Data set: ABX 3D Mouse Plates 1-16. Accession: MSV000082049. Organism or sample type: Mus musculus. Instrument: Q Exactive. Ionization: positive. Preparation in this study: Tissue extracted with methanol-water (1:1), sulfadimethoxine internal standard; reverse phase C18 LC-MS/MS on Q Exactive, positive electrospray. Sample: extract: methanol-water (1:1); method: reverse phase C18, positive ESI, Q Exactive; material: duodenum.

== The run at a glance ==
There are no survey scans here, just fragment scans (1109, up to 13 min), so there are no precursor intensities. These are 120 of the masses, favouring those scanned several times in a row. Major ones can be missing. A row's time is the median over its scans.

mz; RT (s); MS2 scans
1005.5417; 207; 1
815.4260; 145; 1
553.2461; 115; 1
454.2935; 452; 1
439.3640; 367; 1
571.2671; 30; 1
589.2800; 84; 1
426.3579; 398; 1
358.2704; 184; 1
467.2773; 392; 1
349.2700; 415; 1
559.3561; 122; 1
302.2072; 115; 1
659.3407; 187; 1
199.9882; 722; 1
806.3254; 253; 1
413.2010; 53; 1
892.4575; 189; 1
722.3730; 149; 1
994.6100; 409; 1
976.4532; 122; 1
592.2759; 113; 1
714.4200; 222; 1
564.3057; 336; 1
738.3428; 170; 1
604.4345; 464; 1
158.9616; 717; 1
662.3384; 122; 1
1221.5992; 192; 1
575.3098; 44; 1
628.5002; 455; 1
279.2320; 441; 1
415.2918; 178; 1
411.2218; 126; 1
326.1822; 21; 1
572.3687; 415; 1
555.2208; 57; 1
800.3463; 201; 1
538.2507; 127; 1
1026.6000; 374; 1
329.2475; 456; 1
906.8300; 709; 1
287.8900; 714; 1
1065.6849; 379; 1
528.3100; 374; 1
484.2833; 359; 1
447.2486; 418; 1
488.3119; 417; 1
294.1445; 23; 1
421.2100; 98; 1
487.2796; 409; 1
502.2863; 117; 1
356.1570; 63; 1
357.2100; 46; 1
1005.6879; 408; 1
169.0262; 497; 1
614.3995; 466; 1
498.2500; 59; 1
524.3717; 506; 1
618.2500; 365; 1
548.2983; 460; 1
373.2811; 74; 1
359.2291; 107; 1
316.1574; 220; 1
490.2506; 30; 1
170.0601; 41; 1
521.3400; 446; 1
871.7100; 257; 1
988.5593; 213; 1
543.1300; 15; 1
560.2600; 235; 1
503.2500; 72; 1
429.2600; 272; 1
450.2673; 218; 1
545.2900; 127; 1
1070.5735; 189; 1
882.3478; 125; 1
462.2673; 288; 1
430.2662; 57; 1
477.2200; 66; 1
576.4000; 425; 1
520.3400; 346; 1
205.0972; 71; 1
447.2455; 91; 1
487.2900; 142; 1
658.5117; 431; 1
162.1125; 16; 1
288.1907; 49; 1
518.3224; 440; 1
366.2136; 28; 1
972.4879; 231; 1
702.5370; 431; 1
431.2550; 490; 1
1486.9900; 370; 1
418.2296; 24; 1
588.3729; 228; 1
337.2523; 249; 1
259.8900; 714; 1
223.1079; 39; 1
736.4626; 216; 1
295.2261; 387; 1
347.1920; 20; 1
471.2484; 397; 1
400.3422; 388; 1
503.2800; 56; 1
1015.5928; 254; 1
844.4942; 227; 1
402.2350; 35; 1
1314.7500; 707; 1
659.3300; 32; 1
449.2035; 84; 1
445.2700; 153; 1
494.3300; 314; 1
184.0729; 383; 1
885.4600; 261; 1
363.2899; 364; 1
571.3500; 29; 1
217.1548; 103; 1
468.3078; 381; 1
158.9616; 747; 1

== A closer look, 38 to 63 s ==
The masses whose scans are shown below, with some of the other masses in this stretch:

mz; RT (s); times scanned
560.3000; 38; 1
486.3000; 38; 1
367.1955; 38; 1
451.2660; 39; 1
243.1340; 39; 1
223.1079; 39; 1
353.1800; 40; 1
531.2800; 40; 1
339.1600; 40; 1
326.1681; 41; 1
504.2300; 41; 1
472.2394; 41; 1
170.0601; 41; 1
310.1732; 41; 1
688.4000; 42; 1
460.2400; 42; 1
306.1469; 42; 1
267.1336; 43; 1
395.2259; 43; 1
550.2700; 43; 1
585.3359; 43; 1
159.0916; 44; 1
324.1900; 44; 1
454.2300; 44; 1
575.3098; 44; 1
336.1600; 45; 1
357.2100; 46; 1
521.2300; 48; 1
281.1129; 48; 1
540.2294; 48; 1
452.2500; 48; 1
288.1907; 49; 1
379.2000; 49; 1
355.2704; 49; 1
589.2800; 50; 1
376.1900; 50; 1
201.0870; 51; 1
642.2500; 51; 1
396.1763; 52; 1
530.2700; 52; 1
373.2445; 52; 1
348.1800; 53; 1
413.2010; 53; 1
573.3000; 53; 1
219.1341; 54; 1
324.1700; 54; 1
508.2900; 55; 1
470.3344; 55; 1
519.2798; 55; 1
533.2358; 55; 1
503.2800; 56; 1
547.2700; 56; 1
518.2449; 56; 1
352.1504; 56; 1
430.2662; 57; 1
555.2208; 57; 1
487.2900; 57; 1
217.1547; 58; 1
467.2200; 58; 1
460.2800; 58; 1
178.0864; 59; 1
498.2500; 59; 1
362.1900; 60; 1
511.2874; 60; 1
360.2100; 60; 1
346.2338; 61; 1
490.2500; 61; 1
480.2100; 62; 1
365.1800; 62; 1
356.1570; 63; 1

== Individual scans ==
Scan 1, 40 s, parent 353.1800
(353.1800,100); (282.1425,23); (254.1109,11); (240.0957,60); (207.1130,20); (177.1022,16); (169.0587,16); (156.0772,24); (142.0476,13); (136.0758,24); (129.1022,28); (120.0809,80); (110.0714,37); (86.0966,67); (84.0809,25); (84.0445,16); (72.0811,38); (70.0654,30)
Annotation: Low-mass fragments fit 156.0772 C6H10N3O2+, 136.0758 C8H10NO+, 120.0809 C8H10N+, 110.0714 C5H8N3+, 86.0966 C5H12N+, 84.0809 C5H10N+, 84.0445 C4H6NO+, 72.0811 C4H10N+, 70.0654 C4H8N+. Possible markers: 136.0758 (tyrosine immonium), 120.0809 (phenylalanine immonium), 110.0714 (histidine immonium).

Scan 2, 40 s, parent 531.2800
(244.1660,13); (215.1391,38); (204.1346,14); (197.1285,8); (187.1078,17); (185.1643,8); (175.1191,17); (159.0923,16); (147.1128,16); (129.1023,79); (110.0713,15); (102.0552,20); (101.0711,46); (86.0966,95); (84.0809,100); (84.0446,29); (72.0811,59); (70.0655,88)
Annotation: Low-mass fragments fit 159.0923 C10H11N2+, 147.1128 C6H15N2O2+, 110.0713 C5H8N3+, 102.0552 C4H8NO2+, 101.0711 C4H9N2O+, 86.0966 C5H12N+, 84.0809 C5H10N+, 84.0446 C4H6NO+, 72.0811 C4H10N+, 70.0655 C4H8N+. Possible markers: 159.0923 (tryptophan immonium), 86.0966 (leucine or isoleucine immonium), 84.0809 (lysine or pipecolate immonium).

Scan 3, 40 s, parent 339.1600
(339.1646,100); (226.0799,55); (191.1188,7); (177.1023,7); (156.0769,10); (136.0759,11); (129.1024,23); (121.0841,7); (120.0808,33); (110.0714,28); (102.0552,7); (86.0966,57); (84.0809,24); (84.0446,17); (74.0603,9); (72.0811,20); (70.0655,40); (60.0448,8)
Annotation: Low-mass fragments fit 156.0769 C6H10N3O2+, 136.0759 C8H10NO+, 120.0808 C8H10N+, 110.0714 C5H8N3+, 102.0552 C4H8NO2+, 86.0966 C5H12N+, 84.0809 C5H10N+, 84.0446 C4H6NO+, 74.0603 C3H8NO+, 72.0811 C4H10N+, 70.0655 C4H8N+, 60.0448 C2H6NO+. Possible markers: 136.0759 (tyrosine immonium), 120.0808 (phenylalanine immonium), 110.0714 (histidine immonium).

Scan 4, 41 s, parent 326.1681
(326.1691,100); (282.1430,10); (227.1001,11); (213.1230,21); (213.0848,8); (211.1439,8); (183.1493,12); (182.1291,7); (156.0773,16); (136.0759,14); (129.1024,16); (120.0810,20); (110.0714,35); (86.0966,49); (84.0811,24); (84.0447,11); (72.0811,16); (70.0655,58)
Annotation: Likely formula C13H25N3O5 ([M+Na]+, ion C13H25N3NaO5+).
Fragment ions:
- 326.1691 precursor
- 282.1430 C11H21N3NaO4+ loss of C2H4O
- 227.1001 C8H16N2NaO4+ loss of C5H9NO
- 213.1230 C10H17N2O3+
- 213.0848 C7H14N2NaO4+
- 211.1439 C11H19N2O2+
- 183.1493 C10H19N2O+
- 182.1291 C9H16N3O+
- 156.0773 C6H10N3O2+
- 136.0759 C8H10NO+
- 120.0810 C8H10N+
- 110.0714 C5H8N3+
- 86.0966 C5H12N+
- 84.0811 C5H10N+
- 84.0447 C4H6NO+
- 72.0811 C4H10N+
- 70.0655 C4H8N+

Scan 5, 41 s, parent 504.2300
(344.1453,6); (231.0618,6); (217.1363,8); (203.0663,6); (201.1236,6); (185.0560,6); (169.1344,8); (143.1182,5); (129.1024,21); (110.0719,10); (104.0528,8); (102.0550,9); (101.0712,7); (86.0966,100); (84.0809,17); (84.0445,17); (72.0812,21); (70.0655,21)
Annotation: Likely formula C20H33N5O10 ([M+H]+, ion C20H34N5O10+). A better scan would help confirm this.
Fragment ions:
- 344.1453 C14H22N3O7+
- 231.0618 C8H11N2O6+
- 203.0663 C7H11N2O5+
- 201.1236 C9H17N2O3+
- 185.0560 C7H9N2O4+
- 169.1344 C9H17N2O+
- 143.1182 C7H15N2O+
- 110.0719 C5H8N3+
- 102.0550 C4H8NO2+
- 101.0712 C4H9N2O+
- 86.0966 C5H12N+
- 84.0809 C5H10N+
- 84.0445 C4H6NO+
- 72.0812 C4H10N+
- 70.0655 C4H8N+

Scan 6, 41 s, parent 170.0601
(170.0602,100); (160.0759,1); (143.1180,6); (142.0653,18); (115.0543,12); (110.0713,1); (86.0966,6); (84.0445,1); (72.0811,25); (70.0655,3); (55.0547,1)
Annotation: The ion is C11H8NO+.

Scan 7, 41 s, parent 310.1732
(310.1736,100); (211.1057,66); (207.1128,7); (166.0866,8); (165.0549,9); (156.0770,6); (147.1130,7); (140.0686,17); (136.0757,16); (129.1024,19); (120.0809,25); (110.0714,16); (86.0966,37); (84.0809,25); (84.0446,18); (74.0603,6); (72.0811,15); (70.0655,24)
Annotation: Likely formula C13H25N3O4 ([M+Na]+, ion C13H25N3NaO4+).
Fragment ions:
- 310.1736 precursor
- 211.1057 C8H16N2NaO3+ loss of C5H9NO
- 207.1128 C11H15N2O2+
- 166.0866 C9H12NO2+
- 165.0549 C9H9O3+
- 156.0770 C6H10N3O2+
- 147.1130 C6H15N2O2+
- 140.0686 C5H11NNaO2+
- 136.0757 C8H10NO+
- 120.0809 C8H10N+
- 110.0714 C5H8N3+
- 86.0966 C5H12N+
- 84.0809 C5H10N+
- 84.0446 C4H6NO+
- 74.0603 C3H8NO+
- 72.0811 C4H10N+
- 70.0655 C4H8N+

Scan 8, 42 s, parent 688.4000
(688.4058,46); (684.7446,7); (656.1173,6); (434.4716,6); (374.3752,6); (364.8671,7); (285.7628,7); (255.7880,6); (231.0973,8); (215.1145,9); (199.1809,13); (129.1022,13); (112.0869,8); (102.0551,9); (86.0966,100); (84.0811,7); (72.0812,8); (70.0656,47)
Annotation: Likely formula C29H53N9O10 ([M+H]+, ion C29H54N9O10+).
Fragment ions:
- 688.4058 precursor
- 374.3752 C21H48N3O2+
- 231.0973 C9H15N2O5+
- 215.1145 C8H15N4O3+
- 199.1809 C11H23N2O+
- 112.0869 C5H10N3+
- 102.0551 C4H8NO2+
- 86.0966 C5H12N+
- 84.0811 C5H10N+
- 72.0812 C4H10N+
- 70.0656 C4H8N+

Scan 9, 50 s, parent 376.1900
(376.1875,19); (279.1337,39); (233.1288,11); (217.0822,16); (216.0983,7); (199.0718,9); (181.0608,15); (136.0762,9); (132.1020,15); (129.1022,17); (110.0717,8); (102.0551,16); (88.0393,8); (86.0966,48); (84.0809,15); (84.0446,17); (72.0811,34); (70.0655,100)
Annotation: Ranked ion formulas (unconfirmed): C16H30N3O5S+ 0.51. Top candidate: [M+H]+ of C16H29N3O5S. Assuming C16H30N3O5S+: assigned ions: 279.1337 C14H19N2O4+, 233.1288 C13H17N2O2+, 217.0822 C8H13N2O5+, 216.0983 C8H14N3O4+, 199.0718 C8H11N2O4+, 181.0608 C8H9N2O3+, 136.0762 C8H10NO+, 132.1020 C6H14NO2+, 110.0717 C5H8N3+, 102.0551 C4H8NO2+, 88.0393 C3H6NO2+, 86.0966 C5H12N+, 84.0809 C5H10N+, 84.0446 C4H6NO+, 72.0811 C4H10N+, 70.0655 C4H8N+.

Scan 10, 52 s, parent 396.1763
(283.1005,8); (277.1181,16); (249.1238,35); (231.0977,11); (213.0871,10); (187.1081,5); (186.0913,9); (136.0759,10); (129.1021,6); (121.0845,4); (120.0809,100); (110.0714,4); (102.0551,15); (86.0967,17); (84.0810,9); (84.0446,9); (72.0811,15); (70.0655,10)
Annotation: [M+H]+ of C18H25N3O7; a weak lead is Phe-Glu-Thr, CC(O)C(NC(=O)C(CCC(=O)O)NC(=O)C(N)Cc1ccccc1)C(=O)O or something close to it.
Fragment ions:
- 277.1181 C14H17N2O4+
- 249.1238 C13H17N2O3+
- 231.0977 C9H15N2O5+
- 213.0871 C9H13N2O4+
- 187.1081 C8H15N2O3+
- 186.0913 C12H12NO+
- 136.0759 C8H10NO+
- 120.0809 C8H10N+
- 110.0714 C5H8N3+
- 102.0551 C4H8NO2+
- 86.0967 C5H12N+
- 84.0810 C5H10N+
- 84.0446 C4H6NO+
- 72.0811 C4H10N+
- 70.0655 C4H8N+
Candidates for C18H25N3O7 [M+H]+, with the chance of each:
- Phe-Glu-Thr, CC(O)C(NC(=O)C(CCC(=O)O)NC(=O)C(N)Cc1ccccc1)C(=O)O (0.40)
- Glu-Phe-Thr, CC(O)C(NC(=O)C(Cc1ccccc1)NC(=O)C(N)CCC(=O)O)C(=O)O (0.20)
- not listed (0.40)

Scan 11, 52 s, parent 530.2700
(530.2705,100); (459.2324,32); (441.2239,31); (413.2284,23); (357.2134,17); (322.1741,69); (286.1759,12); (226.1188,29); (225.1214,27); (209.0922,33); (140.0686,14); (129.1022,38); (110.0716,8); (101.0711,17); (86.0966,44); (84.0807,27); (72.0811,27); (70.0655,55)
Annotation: Likely formula C23H37N7O6 ([M+Na]+, ion C23H37N7NaO6+).
Fragment ions:
- 530.2705 precursor
- 459.2324 C20H32N6NaO5+ loss of C3H5NO
- 357.2134 C16H29N4O5+
- 226.1188 C10H16N3O3+
- 225.1214 C9H18N2NaO3+
- 209.0922 C10H13N2O3+
- 110.0716 C5H8N3+
- 101.0711 C4H9N2O+
- 86.0966 C5H12N+
- 84.0807 C5H10N+
- 72.0811 C4H10N+
- 70.0655 C4H8N+
Candidates for C23H37N7O6 [M+Na]+, with the chance of each:
- CC(C)CC(NC(=O)C(C)N)C(=O)N1CCCC1C(=O)NC(Cc1c[nH]cn1)C(=O)NC(C)C(=O)O (0.07)
- CCC(C)C(N)C(=O)NC(C)C(=O)N1CCCC1C(=O)NC(Cc1cnc[nH]1)C(=O)NC(C)C(=O)O (in silico) (0.04)
- CCC(C)C(NC(=O)C1CCCN1C(=O)C(C)NC(=O)C(N)Cc1cnc[nH]1)C(=O)NC(C)C(=O)O (in silico) (0.03)
- not listed (0.86)

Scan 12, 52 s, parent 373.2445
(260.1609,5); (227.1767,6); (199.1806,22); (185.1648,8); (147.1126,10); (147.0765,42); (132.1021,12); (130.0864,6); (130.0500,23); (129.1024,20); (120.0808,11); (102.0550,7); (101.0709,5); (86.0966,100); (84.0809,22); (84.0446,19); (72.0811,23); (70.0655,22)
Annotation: [M+H]+ of C17H32N4O5; a weak lead is Ile-Ile-Gln, CCC(C)C(N)C(=O)NC(C(=O)NC(CCC(N)=O)C(=O)O)C(C)CC or something close to it.
Fragment ions:
- 260.1609 C11H22N3O4+
- 199.1806 C11H23N2O+
- 185.1648 C10H21N2O+
- 147.1126 C6H15N2O2+
- 147.0765 C5H11N2O3+
- 132.1021 C6H14NO2+
- 130.0864 C6H12NO2+
- 130.0500 C5H8NO3+
- 120.0808 C8H10N+
- 102.0550 C4H8NO2+
- 101.0709 C4H9N2O+
- 86.0966 C5H12N+
- 84.0809 C5H10N+
- 84.0446 C4H6NO+
- 72.0811 C4H10N+
- 70.0655 C4H8N+
Candidates for C17H32N4O5 [M+H]+, with the chance of each:
- Ile-Ile-Gln, CCC(C)C(N)C(=O)NC(C(=O)NC(CCC(N)=O)C(=O)O)C(C)CC (0.16)
- Ile-Leu-Gln, CCC(C)C(N)C(=O)NC(CC(C)C)C(=O)NC(CCC(N)=O)C(=O)O (0.05)
- Leu-Ile-Gln, CCC(C)C(NC(=O)C(N)CC(C)C)C(=O)NC(CCC(N)=O)C(=O)O (0.04)
- Leu-Leu-Gln, CC(C)CC(N)C(=O)NC(CC(C)C)C(=O)NC(CCC(N)=O)C(=O)O (0.04)
- not listed (0.71)

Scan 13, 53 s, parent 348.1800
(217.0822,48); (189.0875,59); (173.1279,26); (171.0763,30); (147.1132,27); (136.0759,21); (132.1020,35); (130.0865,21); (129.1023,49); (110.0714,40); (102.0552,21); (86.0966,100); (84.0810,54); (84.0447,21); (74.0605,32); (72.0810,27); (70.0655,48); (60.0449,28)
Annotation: Low-mass fragments fit 171.0763 C7H11N2O3+, 147.1132 C6H15N2O2+, 136.0759 C8H10NO+, 132.1020 C6H14NO2+, 130.0865 C6H12NO2+, 110.0714 C5H8N3+, 102.0552 C4H8NO2+, 86.0966 C5H12N+, 84.0810 C5H10N+, 84.0447 C4H6NO+, 74.0605 C3H8NO+, 72.0810 C4H10N+, 70.0655 C4H8N+, 60.0449 C2H6NO+. Possible markers: 136.0759 (tyrosine immonium), 110.0714 (histidine immonium), 86.0966 (leucine or isoleucine immonium).

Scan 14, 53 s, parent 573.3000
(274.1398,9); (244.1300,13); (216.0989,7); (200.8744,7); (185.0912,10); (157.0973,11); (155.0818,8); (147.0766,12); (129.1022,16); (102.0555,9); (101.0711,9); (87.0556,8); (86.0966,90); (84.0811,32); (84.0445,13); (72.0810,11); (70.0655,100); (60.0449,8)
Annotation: Ion formula probably C26H42N6NaO7+. This ion alone may not settle the call.
Fragment ions:
- 274.1398 C11H20N3O5+
- 157.0973 C7H13N2O2+
- 155.0818 C7H11N2O2+
- 147.0766 C5H11N2O3+
- 102.0555 C4H8NO2+
- 101.0711 C4H9N2O+
- 87.0556 C3H7N2O+
- 86.0966 C5H12N+
- 84.0811 C5H10N+
- 84.0445 C4H6NO+
- 72.0810 C4H10N+
- 70.0655 C4H8N+
- 60.0449 C2H6NO+

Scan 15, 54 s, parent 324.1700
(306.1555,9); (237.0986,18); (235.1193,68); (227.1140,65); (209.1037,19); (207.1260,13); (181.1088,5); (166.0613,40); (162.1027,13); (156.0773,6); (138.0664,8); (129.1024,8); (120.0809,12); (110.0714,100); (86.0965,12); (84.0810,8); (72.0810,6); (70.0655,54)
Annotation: Low-mass fragments fit 162.1027 C9H12N3+, 138.0664 C6H8N3O+, 120.0809 C8H10N+, 110.0714 C5H8N3+, 86.0965 C5H12N+, 84.0810 C5H10N+, 72.0810 C4H10N+, 70.0655 C4H8N+. Possible markers: 110.0714 (histidine immonium), 70.0655 (proline immonium).

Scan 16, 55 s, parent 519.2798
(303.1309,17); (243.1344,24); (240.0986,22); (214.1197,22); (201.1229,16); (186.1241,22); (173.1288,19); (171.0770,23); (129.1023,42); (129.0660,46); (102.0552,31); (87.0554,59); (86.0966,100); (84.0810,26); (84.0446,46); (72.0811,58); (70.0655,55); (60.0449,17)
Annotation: Low-mass fragments fit 173.1288 C8H17N2O2+, 171.0770 C7H11N2O3+, 129.0660 C5H9N2O2+, 102.0552 C4H8NO2+, 87.0554 C3H7N2O+, 86.0966 C5H12N+, 84.0810 C5H10N+, 84.0446 C4H6NO+, 72.0811 C4H10N+, 70.0655 C4H8N+, 60.0449 C2H6NO+. Possible markers: 86.0966 (leucine or isoleucine immonium), 84.0810 (lysine or pipecolate immonium), 84.0446 (glutamate or glutamine fragment).

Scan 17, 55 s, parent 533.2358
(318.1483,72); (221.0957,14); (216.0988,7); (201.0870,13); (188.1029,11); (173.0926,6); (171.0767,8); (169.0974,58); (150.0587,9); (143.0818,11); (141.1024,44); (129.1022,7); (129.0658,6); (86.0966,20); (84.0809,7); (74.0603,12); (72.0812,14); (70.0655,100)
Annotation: Likely formula C21H36N6O8S ([M+H]+, ion C21H37N6O8S+).
Fragment ions:
- 318.1483 C13H24N3O4S+
- 216.0988 C8H14N3O4+
- 201.0870 C8H13N2O4+
- 188.1029 C7H14N3O3+
- 173.0926 C7H13N2O3+
- 171.0767 C7H11N2O3+
- 169.0974 C8H13N2O2+
- 150.0587 C5H12NO2S+
- 143.0818 C6H11N2O2+
- 141.1024 C7H13N2O+
- 129.0658 C5H9N2O2+
- 86.0966 C5H12N+
- 84.0809 C5H10N+
- 74.0603 C3H8NO+
- 72.0812 C4H10N+
- 70.0655 C4H8N+
Candidates for C21H36N6O8S [M+H]+, with the chance of each:
- CSCCC(NC(=O)C(C)NC(=O)C1CCCN1C(=O)C(NC(=O)C(N)CC(N)=O)C(C)O)C(=O)O (in silico) (0.11)
- not listed (0.89)

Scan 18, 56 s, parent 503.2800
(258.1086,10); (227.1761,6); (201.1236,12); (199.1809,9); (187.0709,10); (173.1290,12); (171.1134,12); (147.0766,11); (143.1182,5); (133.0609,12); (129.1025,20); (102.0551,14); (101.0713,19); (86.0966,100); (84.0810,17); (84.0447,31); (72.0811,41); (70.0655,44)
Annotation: Ion formula probably C21H39N6O8+. This ion alone may not settle the call.
Fragment ions:
- 258.1086 C10H16N3O5+
- 227.1761 C12H23N2O2+
- 201.1236 C9H17N2O3+
- 199.1809 C11H23N2O+
- 187.0709 C7H11N2O4+
- 173.1290 C8H17N2O2+
- 171.1134 C8H15N2O2+
- 147.0766 C5H11N2O3+
- 143.1182 C7H15N2O+
- 133.0609 C4H9N2O3+
- 102.0551 C4H8NO2+
- 101.0713 C4H9N2O+
- 86.0966 C5H12N+
- 84.0810 C5H10N+
- 84.0447 C4H6NO+
- 72.0811 C4H10N+
- 70.0655 C4H8N+

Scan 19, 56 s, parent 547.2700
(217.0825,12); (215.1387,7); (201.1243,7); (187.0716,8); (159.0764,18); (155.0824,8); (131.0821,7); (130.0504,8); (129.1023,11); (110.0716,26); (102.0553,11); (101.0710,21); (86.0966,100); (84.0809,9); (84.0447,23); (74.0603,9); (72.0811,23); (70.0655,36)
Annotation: Low-mass fragments fit 159.0764 C6H11N2O3+, 131.0821 C5H11N2O2+, 130.0504 C5H8NO3+, 110.0716 C5H8N3+, 102.0553 C4H8NO2+, 101.0710 C4H9N2O+, 86.0966 C5H12N+, 84.0809 C5H10N+, 84.0447 C4H6NO+, 74.0603 C3H8NO+, 72.0811 C4H10N+, 70.0655 C4H8N+. Possible markers: 110.0716 (histidine immonium), 86.0966 (leucine or isoleucine immonium), 84.0447 (glutamate or glutamine fragment).

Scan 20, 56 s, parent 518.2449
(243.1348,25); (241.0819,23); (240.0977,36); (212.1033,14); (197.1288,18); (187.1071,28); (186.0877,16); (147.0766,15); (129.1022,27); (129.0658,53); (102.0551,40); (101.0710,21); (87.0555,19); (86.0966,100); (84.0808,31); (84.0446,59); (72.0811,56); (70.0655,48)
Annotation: Likely formula C21H35N5O10 ([M+H]+, ion C21H36N5O10+).
Fragment ions:
- 243.1348 C11H19N2O4+
- 241.0819 C10H13N2O5+
- 240.0977 C10H14N3O4+
- 212.1033 C9H14N3O3+
- 197.1288 C10H17N2O2+
- 187.1071 C8H15N2O3+
- 186.0877 C7H12N3O3+
- 147.0766 C5H11N2O3+
- 129.0658 C5H9N2O2+
- 102.0551 C4H8NO2+
- 101.0710 C4H9N2O+
- 87.0555 C3H7N2O+
- 86.0966 C5H12N+
- 84.0808 C5H10N+
- 84.0446 C4H6NO+
- 72.0811 C4H10N+
- 70.0655 C4H8N+

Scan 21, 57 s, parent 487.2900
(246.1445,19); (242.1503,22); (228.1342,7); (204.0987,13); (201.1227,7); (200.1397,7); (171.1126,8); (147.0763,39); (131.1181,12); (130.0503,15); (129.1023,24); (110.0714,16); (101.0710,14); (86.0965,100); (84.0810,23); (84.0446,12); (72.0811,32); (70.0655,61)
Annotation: Low-mass fragments fit 147.0763 C5H11N2O3+, 131.1181 C6H15N2O+, 130.0503 C5H8NO3+, 110.0714 C5H8N3+, 101.0710 C4H9N2O+, 86.0965 C5H12N+, 84.0810 C5H10N+, 84.0446 C4H6NO+, 72.0811 C4H10N+, 70.0655 C4H8N+. Possible markers: 110.0714 (histidine immonium), 86.0965 (leucine or isoleucine immonium), 84.0810 (lysine or pipecolate immonium).

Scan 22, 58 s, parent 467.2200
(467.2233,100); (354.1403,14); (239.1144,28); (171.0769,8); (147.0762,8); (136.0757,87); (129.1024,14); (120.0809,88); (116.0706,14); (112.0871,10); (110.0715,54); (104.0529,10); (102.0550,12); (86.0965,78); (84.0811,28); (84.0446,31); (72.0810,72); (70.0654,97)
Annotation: Low-mass fragments fit 171.0769 C7H11N2O3+, 147.0762 C5H11N2O3+, 136.0757 C8H10NO+, 120.0809 C8H10N+, 116.0706 C5H10NO2+, 112.0871 C5H10N3+, 110.0715 C5H8N3+, 102.0550 C4H8NO2+, 86.0965 C5H12N+, 84.0811 C5H10N+, 84.0446 C4H6NO+, 72.0810 C4H10N+, 70.0654 C4H8N+. Possible markers: 136.0757 (tyrosine immonium), 120.0809 (phenylalanine immonium), 110.0715 (histidine immonium).

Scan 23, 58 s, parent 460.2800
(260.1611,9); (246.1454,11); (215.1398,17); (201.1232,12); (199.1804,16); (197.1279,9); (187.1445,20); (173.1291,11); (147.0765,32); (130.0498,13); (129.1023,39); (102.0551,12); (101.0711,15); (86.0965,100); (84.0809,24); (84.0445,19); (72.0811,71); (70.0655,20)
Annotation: Ion formula probably C21H44NNaO6P+. The call may need more than this one scan.
Fragment ions:
- 130.0498 C5H8NO3+
- 102.0551 C4H8NO2+
- 86.0965 C5H12N+
- 84.0809 C5H10N+
- 84.0445 C4H6NO+
- 72.0811 C4H10N+
- 70.0655 C4H8N+

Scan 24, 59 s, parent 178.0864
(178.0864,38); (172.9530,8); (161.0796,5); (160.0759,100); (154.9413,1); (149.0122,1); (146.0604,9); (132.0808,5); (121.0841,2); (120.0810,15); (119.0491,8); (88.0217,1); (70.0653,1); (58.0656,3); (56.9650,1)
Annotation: Likely 5-Hydroxytryptophol, OCCc1c[nH]c2ccc(O)cc12 (C10H11NO2, [M+H]+).
Fragment ions:
- 178.0864 precursor
- 160.0759 C10H10NO+ loss of H2O
- 146.0604 C9H8NO+ loss of CH4O
- 132.0808 C9H10N+ loss of CH2O2
- 120.0810 C8H10N+ loss of C2H2O2
- 119.0491 C8H7O+ loss of C2H5NO
Candidates for C10H11NO2 [M+H]+, with the chance of each:
- 5-Hydroxytryptophol, OCCc1c[nH]c2ccc(O)cc12 (0.73)
- not listed (0.27)

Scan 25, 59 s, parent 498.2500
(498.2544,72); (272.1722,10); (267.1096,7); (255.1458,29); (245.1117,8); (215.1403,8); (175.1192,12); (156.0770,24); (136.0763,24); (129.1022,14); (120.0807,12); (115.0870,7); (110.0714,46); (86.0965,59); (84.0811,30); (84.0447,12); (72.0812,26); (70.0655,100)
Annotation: Low-mass fragments fit 156.0770 C6H10N3O2+, 136.0763 C8H10NO+, 120.0807 C8H10N+, 115.0870 C5H11N2O+, 110.0714 C5H8N3+, 86.0965 C5H12N+, 84.0811 C5H10N+, 84.0447 C4H6NO+, 72.0812 C4H10N+, 70.0655 C4H8N+. Possible markers: 136.0763 (tyrosine immonium), 110.0714 (histidine immonium), 86.0965 (leucine or isoleucine immonium).

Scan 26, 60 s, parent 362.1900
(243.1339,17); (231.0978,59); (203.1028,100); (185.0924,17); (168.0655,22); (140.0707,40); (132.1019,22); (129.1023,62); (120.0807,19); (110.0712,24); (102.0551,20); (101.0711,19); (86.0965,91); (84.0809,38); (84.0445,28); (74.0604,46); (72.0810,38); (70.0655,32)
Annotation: Likely formula C15H27N3O7 ([M+H]+, ion C15H28N3O7+). Likely class: Polypeptides.
Fragment ions:
- 243.1339 C11H19N2O4+
- 231.0978 C9H15N2O5+
- 203.1028 C8H15N2O4+
- 185.0924 C8H13N2O3+
- 168.0655 C8H10NO3+
- 140.0707 C7H10NO2+
- 132.1019 C6H14NO2+
- 120.0807 C8H10N+
- 110.0712 C5H8N3+
- 102.0551 C4H8NO2+
- 101.0711 C4H9N2O+
- 86.0965 C5H12N+
- 84.0809 C5H10N+
- 84.0445 C4H6NO+
- 74.0604 C3H8NO+
- 72.0810 C4H10N+
- 70.0655 C4H8N+
Candidates for C15H27N3O7 [M+H]+, with the chance of each:
- Thr-Glu-Leu, CC(C)CC(NC(=O)C(CCC(=O)O)NC(=O)C(N)C(C)O)C(=O)O (0.25)
- Thr-Glu-Ile, CCC(C)C(NC(=O)C(CCC(=O)O)NC(=O)C(N)C(C)O)C(=O)O (0.09)
- not listed (0.66)

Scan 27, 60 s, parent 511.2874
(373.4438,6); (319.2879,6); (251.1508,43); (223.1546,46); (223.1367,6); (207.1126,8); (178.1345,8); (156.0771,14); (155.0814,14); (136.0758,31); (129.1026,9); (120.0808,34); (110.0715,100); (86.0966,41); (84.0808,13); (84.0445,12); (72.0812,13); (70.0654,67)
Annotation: Ion formula probably C23H39N6O7+. The call may need more than this one scan.
Fragment ions:
- 251.1508 C12H19N4O2+
- 223.1546 C10H23O5+
- 207.1126 C11H15N2O2+
- 178.1345 C10H16N3+
- 156.0771 C6H10N3O2+
- 155.0814 C7H11N2O2+
- 136.0758 C8H10NO+
- 120.0808 C8H10N+
- 110.0715 C5H8N3+
- 86.0966 C5H12N+
- 84.0808 C5H10N+
- 84.0445 C4H6NO+
- 72.0812 C4H10N+
- 70.0654 C4H8N+

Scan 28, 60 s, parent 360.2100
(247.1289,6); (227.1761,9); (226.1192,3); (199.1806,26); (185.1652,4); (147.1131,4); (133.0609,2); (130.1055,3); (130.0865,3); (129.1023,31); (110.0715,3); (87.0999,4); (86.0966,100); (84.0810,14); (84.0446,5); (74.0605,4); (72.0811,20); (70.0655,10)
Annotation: Ranked ion formulas (unconfirmed): C20H30N3OS+ 0.17. Low-mass fragments fit 86.0966 C5H12N+, 84.0810 C5H10N+, 84.0446 C4H6NO+, 72.0811 C4H10N+, 70.0655 C4H8N+. Possible markers: 86.0966 (leucine or isoleucine immonium).

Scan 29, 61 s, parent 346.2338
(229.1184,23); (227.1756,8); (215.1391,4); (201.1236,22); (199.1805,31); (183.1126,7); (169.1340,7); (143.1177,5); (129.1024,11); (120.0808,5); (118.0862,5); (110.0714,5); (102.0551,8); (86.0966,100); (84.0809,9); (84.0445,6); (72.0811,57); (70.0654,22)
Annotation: [M+H]+ of C16H31N3O5; a weak lead is Leu-Thr-Ile, CCC(C)C(NC(=O)C(NC(=O)C(N)CC(C)C)C(C)O)C(=O)O or something close to it.
Fragment ions:
- 229.1184 C10H17N2O4+
- 227.1756 C12H23N2O2+
- 215.1391 C10H19N2O3+
- 201.1236 C9H17N2O3+
- 199.1805 C11H23N2O+
- 183.1126 C9H15N2O2+
- 169.1340 C9H17N2O+
- 143.1177 C7H15N2O+
- 120.0808 C8H10N+
- 118.0862 C5H12NO2+
- 110.0714 C5H8N3+
- 102.0551 C4H8NO2+
- 86.0966 C5H12N+
- 84.0809 C5H10N+
- 84.0445 C4H6NO+
- 72.0811 C4H10N+
- 70.0654 C4H8N+

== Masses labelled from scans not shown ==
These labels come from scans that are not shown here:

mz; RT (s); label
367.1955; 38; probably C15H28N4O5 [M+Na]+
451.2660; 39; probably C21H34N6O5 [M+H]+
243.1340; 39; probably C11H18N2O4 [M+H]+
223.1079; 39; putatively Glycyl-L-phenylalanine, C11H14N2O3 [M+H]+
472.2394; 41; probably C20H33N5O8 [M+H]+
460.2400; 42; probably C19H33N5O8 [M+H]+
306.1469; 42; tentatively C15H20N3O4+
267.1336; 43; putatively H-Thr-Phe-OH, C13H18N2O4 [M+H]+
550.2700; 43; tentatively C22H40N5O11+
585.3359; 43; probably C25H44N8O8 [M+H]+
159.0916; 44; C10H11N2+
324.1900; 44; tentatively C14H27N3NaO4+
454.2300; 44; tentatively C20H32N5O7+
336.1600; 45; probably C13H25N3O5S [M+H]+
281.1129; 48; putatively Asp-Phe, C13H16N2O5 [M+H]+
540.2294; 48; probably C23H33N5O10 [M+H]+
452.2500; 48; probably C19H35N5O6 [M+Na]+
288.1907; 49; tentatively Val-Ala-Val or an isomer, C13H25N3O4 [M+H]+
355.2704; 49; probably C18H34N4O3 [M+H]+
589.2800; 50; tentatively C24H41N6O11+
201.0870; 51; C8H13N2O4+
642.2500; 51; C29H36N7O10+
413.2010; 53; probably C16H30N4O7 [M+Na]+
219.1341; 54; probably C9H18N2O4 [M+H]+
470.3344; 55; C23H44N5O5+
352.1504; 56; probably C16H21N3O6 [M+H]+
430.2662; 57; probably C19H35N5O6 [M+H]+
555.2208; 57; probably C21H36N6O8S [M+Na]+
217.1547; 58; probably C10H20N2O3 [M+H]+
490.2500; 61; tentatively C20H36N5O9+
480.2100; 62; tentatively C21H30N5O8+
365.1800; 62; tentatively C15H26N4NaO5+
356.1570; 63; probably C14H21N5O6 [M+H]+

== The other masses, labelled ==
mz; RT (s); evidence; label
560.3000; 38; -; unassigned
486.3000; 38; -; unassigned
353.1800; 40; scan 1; unassigned
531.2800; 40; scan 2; unassigned
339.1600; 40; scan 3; unassigned
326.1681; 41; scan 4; probably C13H25N3O5 [M+Na]+
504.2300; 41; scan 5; probably C20H33N5O10 [M+H]+
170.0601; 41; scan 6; probably C11H8NO+
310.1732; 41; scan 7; probably C13H25N3O4 [M+Na]+
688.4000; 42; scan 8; probably C29H53N9O10 [M+H]+
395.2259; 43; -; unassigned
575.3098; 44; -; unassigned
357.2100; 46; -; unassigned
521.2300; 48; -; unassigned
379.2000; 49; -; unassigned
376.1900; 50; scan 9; unassigned
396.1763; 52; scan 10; tentatively Phe-Glu-Thr or an isomer, C18H25N3O7 [M+H]+
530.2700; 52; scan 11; probably C23H37N7O6 [M+Na]+
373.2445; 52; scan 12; tentatively Ile-Ile-Gln or an isomer, C17H32N4O5 [M+H]+
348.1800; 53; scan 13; unassigned
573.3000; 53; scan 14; tentatively C26H42N6NaO7+
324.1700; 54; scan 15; unassigned
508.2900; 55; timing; probably [M+H]+ of the molecule that gives 530.2700 (C23H37N7O6)
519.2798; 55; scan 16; unassigned
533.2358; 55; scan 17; probably C21H36N6O8S [M+H]+
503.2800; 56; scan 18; tentatively C21H39N6O8+
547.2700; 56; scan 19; unassigned
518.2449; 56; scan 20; probably C21H35N5O10 [M+H]+
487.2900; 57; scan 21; unassigned
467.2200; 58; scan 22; unassigned
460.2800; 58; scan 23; tentatively C21H44NNaO6P+
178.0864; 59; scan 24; likely 5-Hydroxytryptophol, C10H11NO2 [M+H]+
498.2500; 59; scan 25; unassigned
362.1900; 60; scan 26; probably C15H27N3O7 [M+H]+
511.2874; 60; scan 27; tentatively C23H39N6O7+
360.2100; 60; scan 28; unassigned
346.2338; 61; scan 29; tentatively Leu-Thr-Ile or an isomer, C16H31N3O5 [M+H]+

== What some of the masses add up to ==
- At 52 s, 2 masses probably come from one molecule, C23H37N7O6: 530.2700 [M+Na]+ and 508.2900 [M+H]+.